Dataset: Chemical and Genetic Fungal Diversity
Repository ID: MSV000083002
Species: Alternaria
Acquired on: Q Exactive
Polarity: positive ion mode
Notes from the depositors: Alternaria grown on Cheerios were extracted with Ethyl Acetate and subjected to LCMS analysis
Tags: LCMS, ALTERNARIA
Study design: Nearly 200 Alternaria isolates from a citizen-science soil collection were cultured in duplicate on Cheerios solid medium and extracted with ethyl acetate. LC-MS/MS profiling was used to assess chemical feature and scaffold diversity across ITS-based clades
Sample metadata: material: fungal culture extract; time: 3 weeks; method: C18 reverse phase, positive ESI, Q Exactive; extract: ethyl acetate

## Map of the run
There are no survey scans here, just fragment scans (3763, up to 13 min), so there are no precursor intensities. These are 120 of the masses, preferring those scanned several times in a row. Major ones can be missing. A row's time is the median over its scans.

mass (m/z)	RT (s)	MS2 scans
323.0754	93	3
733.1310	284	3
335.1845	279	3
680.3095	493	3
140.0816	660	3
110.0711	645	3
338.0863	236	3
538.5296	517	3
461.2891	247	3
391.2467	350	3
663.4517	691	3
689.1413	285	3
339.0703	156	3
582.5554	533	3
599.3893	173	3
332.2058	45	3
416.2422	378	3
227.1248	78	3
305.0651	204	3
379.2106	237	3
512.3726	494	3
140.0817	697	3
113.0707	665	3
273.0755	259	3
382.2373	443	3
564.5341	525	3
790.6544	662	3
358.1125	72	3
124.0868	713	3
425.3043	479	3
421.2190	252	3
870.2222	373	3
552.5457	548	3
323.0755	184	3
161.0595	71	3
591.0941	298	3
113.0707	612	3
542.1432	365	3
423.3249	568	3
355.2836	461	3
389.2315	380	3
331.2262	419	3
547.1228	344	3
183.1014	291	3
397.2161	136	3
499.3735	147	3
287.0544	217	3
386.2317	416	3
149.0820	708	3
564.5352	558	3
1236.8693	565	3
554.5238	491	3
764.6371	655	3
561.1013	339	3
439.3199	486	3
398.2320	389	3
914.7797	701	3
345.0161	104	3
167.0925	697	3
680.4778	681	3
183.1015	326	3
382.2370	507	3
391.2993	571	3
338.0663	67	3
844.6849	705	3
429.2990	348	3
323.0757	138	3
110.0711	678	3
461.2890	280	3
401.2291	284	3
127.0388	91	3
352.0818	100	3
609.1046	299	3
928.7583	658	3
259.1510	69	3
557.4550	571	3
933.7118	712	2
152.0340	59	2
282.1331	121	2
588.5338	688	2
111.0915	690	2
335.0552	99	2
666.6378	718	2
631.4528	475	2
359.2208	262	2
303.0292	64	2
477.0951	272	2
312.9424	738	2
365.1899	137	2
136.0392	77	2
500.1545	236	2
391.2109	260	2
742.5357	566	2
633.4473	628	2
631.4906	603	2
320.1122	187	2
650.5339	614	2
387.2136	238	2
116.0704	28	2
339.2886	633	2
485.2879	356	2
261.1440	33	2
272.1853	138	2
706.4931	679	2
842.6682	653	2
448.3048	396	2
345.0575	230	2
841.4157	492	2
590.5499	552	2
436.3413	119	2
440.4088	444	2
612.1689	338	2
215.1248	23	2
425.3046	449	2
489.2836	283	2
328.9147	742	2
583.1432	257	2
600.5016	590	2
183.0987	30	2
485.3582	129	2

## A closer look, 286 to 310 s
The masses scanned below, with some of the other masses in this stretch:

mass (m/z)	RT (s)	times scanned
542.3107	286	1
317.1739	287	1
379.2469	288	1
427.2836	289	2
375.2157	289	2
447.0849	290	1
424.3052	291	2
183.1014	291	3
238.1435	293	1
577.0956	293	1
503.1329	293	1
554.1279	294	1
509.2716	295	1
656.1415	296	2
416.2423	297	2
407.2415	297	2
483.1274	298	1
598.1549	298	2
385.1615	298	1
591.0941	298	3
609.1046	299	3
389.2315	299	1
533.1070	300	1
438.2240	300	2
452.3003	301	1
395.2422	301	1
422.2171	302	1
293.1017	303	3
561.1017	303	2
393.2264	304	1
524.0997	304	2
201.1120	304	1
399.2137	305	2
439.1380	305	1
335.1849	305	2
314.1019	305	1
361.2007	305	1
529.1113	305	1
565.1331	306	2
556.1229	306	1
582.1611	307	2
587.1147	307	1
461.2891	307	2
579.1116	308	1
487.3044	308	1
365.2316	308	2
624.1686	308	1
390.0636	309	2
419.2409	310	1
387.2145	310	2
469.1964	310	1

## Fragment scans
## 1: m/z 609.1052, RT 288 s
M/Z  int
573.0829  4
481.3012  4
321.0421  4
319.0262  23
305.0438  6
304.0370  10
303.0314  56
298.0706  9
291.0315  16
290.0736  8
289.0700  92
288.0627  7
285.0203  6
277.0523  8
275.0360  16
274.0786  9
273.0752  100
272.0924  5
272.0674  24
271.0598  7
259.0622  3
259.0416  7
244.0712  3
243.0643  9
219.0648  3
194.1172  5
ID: Fragments: 319.0262 C15H11O6S+, 303.0314 C15H11O5S+, 289.0700 C15H13O6+, 273.0752 C15H13O5+. Likely formula C30H24O12S ([M+H]+, ion C30H25O12S+).

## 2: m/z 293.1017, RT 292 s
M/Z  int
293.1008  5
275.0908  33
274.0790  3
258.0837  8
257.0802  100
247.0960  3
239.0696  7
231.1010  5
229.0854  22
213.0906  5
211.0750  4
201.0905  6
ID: Losses: H2O (water) to 275.0908, H4O2 (two waters) to 257.0802. Neutral formula C15H16O6 ([M+H]+); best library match Altenuene, SMILES COc1cc(O)c2c(c1)C1=CC(O)C(O)CC1(C)OC2=O. (Organoheterocyclic compounds / Benzopyrans)

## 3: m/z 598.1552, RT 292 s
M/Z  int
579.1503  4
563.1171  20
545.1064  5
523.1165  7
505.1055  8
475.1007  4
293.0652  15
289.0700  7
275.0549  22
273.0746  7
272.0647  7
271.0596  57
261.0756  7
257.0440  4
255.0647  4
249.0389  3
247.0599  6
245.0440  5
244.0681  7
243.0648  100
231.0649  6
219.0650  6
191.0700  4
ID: Assigned product ions: 275.0549 C14H11O6+, 271.0596 C15H11O5+, 243.0648 C14H11O4+. Likely formula C29H24O13 ([M+NH4]+, ion C29H28NO13+).

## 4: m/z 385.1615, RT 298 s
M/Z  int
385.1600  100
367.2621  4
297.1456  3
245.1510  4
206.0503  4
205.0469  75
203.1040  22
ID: Fragment formulas: 297.1456 C17H22NaO3+, 245.1510 C14H22NaO2+, 205.0469 C9H10NaO4+, 203.1040 C11H16NaO2+. Likely formula C20H26O6 ([M+Na]+, ion C20H26NaO6+).

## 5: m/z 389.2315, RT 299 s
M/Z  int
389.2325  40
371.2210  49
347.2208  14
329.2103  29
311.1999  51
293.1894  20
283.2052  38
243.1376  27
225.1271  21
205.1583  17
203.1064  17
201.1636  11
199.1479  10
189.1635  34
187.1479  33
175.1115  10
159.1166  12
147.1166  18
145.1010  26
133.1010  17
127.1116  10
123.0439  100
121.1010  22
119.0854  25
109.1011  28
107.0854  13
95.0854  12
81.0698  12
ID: Peaks explained: 371.2210 C23H31O4+, 311.1999 C21H27O2+, 123.0439 C7H7O2+. The ion is C23H33O5+. Likely class: Prenol lipids.

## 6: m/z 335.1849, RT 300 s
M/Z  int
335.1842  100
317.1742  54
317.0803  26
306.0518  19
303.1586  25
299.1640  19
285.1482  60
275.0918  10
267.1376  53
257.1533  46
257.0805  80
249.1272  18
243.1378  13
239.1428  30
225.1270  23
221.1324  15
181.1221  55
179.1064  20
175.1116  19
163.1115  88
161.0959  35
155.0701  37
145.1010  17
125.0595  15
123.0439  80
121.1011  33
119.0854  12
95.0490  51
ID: Fragment formulas: 163.1115 C11H15O+, 123.0439 C7H7O2+. Likely formula C19H26O5 ([M+H]+, ion C19H27O5+).
Ranked candidates for C19H26O5 [M+H]+:
Methyl nortricycloalternarate, COC(=O)CCC(C)C1=CCC2(C)OC3=C(CC12)C(=O)CCC3O 0.06
COC1CCC(=O)C2=C1OC1(C)CC=C(C(C)CCC(=O)O)C1C2 (in silico) 0.04
something else 0.90

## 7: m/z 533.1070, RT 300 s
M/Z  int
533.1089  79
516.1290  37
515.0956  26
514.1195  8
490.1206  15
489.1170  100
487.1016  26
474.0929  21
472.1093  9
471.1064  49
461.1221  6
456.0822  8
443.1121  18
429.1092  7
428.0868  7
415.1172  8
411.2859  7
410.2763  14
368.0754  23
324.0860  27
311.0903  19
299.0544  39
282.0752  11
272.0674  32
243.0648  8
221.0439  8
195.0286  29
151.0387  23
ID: Precursor loses H2O to 515.0956, CO2 to 489.1170, CH2O2 to 487.1016. Peaks explained: 489.1170 C27H21O9+, 471.1064 C27H19O8+, 299.0544 C16H11O6+, 195.0286 C9H7O5+. Best ion formula, uncertain: C28H21O11+.

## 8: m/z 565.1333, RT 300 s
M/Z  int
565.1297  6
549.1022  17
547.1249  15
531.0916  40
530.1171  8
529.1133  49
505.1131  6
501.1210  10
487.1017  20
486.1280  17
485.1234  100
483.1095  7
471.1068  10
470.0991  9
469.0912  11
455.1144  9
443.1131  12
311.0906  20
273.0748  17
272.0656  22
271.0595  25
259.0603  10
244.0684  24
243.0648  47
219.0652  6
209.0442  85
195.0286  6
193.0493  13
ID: Assigned product ions: 529.1133 C29H21O10+, 485.1234 C28H21O8+, 209.0442 C10H9O5+. Likely formula C29H24O12 ([M+H]+, ion C29H25O12+).

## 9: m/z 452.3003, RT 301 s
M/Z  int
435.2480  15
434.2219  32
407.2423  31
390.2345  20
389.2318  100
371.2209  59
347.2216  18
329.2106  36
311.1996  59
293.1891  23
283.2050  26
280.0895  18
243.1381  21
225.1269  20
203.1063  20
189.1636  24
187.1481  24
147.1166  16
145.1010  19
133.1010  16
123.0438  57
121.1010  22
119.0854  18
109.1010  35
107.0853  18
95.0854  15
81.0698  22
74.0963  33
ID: Peaks explained: 407.2423 C23H35O6+, 389.2318 C23H33O5+, 371.2209 C23H31O4+, 187.1481 C14H19+, 123.0438 C7H7O2+, 109.1010 C8H13+. The ion is C25H42NO6+. Likely class: Prenol lipids.

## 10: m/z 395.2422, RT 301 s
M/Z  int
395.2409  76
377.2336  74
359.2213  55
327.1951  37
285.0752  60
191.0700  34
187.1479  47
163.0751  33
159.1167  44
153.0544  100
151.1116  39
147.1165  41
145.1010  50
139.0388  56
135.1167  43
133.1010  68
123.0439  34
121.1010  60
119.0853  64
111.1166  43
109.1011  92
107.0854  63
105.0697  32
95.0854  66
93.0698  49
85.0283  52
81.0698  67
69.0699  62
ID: Fragment formulas: 153.0544 C8H9O3+, 133.1010 C10H13+, 109.1011 C8H13+. Likely formula C22H34O6 ([M+H]+, ion C22H35O6+). Likely class: Prenol lipids.

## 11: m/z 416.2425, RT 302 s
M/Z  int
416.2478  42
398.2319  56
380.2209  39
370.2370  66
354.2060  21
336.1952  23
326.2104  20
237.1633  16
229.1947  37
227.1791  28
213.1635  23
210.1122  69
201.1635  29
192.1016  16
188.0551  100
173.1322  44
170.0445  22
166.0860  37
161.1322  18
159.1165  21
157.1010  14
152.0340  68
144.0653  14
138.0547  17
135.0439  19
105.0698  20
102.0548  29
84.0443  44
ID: Peaks explained: 210.1122 C11H16NO3+, 188.0551 C7H10NO5+. Likely formula C24H33NO5 ([M+H]+, ion C24H34NO5+).

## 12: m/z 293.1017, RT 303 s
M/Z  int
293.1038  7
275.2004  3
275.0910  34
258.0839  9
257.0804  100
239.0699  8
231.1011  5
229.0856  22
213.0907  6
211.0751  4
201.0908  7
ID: The precursor loses H2O (water) to 275.0910, H4O2 (two waters) to 257.0804. [M+H]+ of Altenuene (C15H16O6); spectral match. COc1cc(O)c2c(c1)C1=CC(O)C(O)CC1(C)OC2=O. (Benzopyrans)

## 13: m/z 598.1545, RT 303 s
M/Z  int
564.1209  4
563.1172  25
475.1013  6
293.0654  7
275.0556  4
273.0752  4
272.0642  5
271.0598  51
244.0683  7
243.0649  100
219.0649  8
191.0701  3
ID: Fragments: 563.1172 C29H23O12+, 271.0598 C15H11O5+, 243.0649 C14H11O4+. Likely formula C29H24O13 ([M+NH4]+, ion C29H28NO13+).

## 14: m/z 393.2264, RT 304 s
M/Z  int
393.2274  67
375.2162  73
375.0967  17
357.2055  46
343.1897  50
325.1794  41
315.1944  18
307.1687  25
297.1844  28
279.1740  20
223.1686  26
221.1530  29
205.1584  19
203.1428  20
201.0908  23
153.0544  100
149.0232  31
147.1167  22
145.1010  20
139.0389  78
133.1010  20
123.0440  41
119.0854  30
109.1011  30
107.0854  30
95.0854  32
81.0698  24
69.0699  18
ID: The ion is C22H33O6+.

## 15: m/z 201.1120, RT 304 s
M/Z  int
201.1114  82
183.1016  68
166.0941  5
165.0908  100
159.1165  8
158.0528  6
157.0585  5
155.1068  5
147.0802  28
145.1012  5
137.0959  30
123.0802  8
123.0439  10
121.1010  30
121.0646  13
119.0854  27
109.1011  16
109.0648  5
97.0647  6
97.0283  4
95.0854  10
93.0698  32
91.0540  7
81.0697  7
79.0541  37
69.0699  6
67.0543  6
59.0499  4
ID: Fragment formulas: 183.1016 C10H15O3+, 165.0908 C10H13O2+. The ion is C10H17O4+.

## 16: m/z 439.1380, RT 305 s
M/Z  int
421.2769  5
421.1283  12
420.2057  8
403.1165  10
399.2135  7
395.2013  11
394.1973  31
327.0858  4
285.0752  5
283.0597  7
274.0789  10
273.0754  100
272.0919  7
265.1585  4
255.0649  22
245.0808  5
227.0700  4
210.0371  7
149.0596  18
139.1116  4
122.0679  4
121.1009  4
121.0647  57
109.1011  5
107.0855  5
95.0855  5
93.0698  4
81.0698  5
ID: Precursor loses H2O to 421.1283. Likely formula C24H22O8 ([M+H]+, ion C24H23O8+).

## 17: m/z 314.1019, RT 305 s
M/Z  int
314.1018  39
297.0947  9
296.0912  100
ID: Likely formula C17H15NO5 ([M+H]+, ion C17H16NO5+).

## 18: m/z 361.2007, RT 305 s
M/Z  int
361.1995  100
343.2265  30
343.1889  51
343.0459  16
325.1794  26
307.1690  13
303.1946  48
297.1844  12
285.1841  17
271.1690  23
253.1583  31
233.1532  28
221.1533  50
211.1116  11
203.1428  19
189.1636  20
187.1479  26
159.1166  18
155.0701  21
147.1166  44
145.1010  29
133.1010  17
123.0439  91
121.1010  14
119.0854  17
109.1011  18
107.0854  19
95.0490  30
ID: Fragment formulas: 343.1889 C21H27O4+, 303.1946 C19H27O3+, 253.1583 C18H21O+, 221.1533 C14H21O2+, 147.1166 C11H15+, 123.0439 C7H7O2+. The ion is C21H29O5+.

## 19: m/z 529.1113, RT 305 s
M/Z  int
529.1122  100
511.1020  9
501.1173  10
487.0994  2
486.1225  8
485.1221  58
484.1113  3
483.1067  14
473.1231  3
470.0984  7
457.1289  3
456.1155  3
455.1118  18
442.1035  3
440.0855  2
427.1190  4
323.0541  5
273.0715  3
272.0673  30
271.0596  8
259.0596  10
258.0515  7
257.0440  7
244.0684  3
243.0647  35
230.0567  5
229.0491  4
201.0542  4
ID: Elutes with scan 8, and together they fit one molecule, C29H24O12, as [M+H]+ there and [M+H-2H2O]+ here. That would make the ion C29H21O10+.

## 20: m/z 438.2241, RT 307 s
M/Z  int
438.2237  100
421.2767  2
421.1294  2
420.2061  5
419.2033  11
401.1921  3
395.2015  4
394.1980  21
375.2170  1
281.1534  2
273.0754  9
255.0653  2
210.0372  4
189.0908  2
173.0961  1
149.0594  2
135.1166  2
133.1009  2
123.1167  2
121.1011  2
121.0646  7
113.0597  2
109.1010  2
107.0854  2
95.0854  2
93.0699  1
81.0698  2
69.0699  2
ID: Appears at about the same time as scan 11, and together they fit one molecule, C24H33NO5, as [M+H]+ there and [M+Na]+ here. The ion is then C24H33NNaO5+.

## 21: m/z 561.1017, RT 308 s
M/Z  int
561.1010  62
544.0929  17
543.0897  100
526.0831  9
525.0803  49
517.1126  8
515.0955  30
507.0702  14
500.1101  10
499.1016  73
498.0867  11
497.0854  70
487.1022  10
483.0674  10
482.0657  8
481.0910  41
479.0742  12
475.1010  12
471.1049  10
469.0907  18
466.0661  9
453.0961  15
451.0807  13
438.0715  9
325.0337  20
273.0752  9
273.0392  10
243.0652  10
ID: Peaks explained: 543.0897 C29H19O11+, 499.1016 C28H19O9+. The ion is C29H21O12+.

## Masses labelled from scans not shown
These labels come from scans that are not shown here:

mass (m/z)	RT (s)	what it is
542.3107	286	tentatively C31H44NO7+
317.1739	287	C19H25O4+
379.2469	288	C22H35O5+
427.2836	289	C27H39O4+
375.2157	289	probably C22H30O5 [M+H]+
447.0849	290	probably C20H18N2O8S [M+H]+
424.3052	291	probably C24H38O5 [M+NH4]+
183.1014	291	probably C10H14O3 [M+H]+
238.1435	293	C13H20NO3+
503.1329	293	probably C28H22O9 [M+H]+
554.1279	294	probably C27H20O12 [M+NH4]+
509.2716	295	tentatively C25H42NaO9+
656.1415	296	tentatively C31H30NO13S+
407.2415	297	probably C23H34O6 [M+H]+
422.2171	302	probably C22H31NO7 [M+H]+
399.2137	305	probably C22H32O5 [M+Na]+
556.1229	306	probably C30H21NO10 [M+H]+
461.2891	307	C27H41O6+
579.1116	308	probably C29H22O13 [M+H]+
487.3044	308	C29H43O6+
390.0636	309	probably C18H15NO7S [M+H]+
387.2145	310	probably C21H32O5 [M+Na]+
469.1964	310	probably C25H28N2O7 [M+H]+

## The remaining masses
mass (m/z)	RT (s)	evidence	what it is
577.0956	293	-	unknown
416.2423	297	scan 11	probably C24H33NO5 [M+H]+
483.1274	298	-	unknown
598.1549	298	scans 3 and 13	probably C29H24O13 [M+NH4]+
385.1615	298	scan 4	probably C20H26O6 [M+Na]+
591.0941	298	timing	probably [M+H-H2O]+ of the molecule that gives 609.1046 (C30H24O12S)
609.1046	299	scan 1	probably C30H24O12S [M+H]+
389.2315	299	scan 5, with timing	probably [M+H-H2O]+ of the molecule that gives 407.2415 (C23H34O6)
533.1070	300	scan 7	tentatively C28H21O11+
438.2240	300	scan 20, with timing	probably [M+Na]+ of the molecule that gives 416.2423 (C24H33NO5)
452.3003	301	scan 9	C25H42NO6+
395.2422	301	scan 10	probably C22H34O6 [M+H]+
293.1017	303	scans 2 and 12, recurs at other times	putatively Altenuene, C15H16O6 [M+H]+ (perhaps background, or a peak's tail)
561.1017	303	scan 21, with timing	probably [M+H-H2O]+ of the molecule that gives 579.1116 (C29H22O13)
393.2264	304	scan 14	C22H33O6+
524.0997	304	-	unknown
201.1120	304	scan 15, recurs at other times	C10H17O4+ (perhaps background, or a peak's tail)
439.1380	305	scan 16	probably C24H22O8 [M+H]+
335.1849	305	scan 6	probably C19H26O5 [M+H]+
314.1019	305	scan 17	probably C17H15NO5 [M+H]+
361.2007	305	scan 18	C21H29O5+
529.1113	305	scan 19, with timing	probably [M+H-2H2O]+ of the molecule that gives 565.1331 (C29H24O12)
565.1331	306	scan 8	probably C29H24O12 [M+H]+
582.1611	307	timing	probably [M+NH4]+ of the molecule that gives 565.1331 (C29H24O12)
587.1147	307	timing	probably [M+Na]+ of the molecule that gives 565.1331 (C29H24O12)
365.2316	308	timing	probably [M+H]+ of the molecule that gives 387.2145 (C21H32O5)
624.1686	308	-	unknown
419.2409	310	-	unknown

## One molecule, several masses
- At 297 s, 2 masses probably come from one molecule, C24H33NO5: 416.2423 [M+H]+ and 438.2240 [M+Na]+.
- At 297 s, 2 masses probably come from one molecule, C23H34O6: 407.2415 [M+H]+ and 389.2315 [M+H-H2O]+.
- At 299 s, 2 masses probably come from one molecule, C30H24O12S: 609.1046 [M+H]+ and 591.0941 [M+H-H2O]+.
- At 306 s, 4 masses probably come from one molecule, C29H24O12: 565.1331 [M+H]+, 587.1147 [M+Na]+, 582.1611 [M+NH4]+ and 529.1113 [M+H-2H2O]+.
- At 308 s, 2 masses probably come from one molecule, C29H22O13: 579.1116 [M+H]+ and 561.1017 [M+H-H2O]+.
- At 310 s, 2 masses probably come from one molecule, C21H32O5: 387.2145 [M+Na]+ and 365.2316 [M+H]+.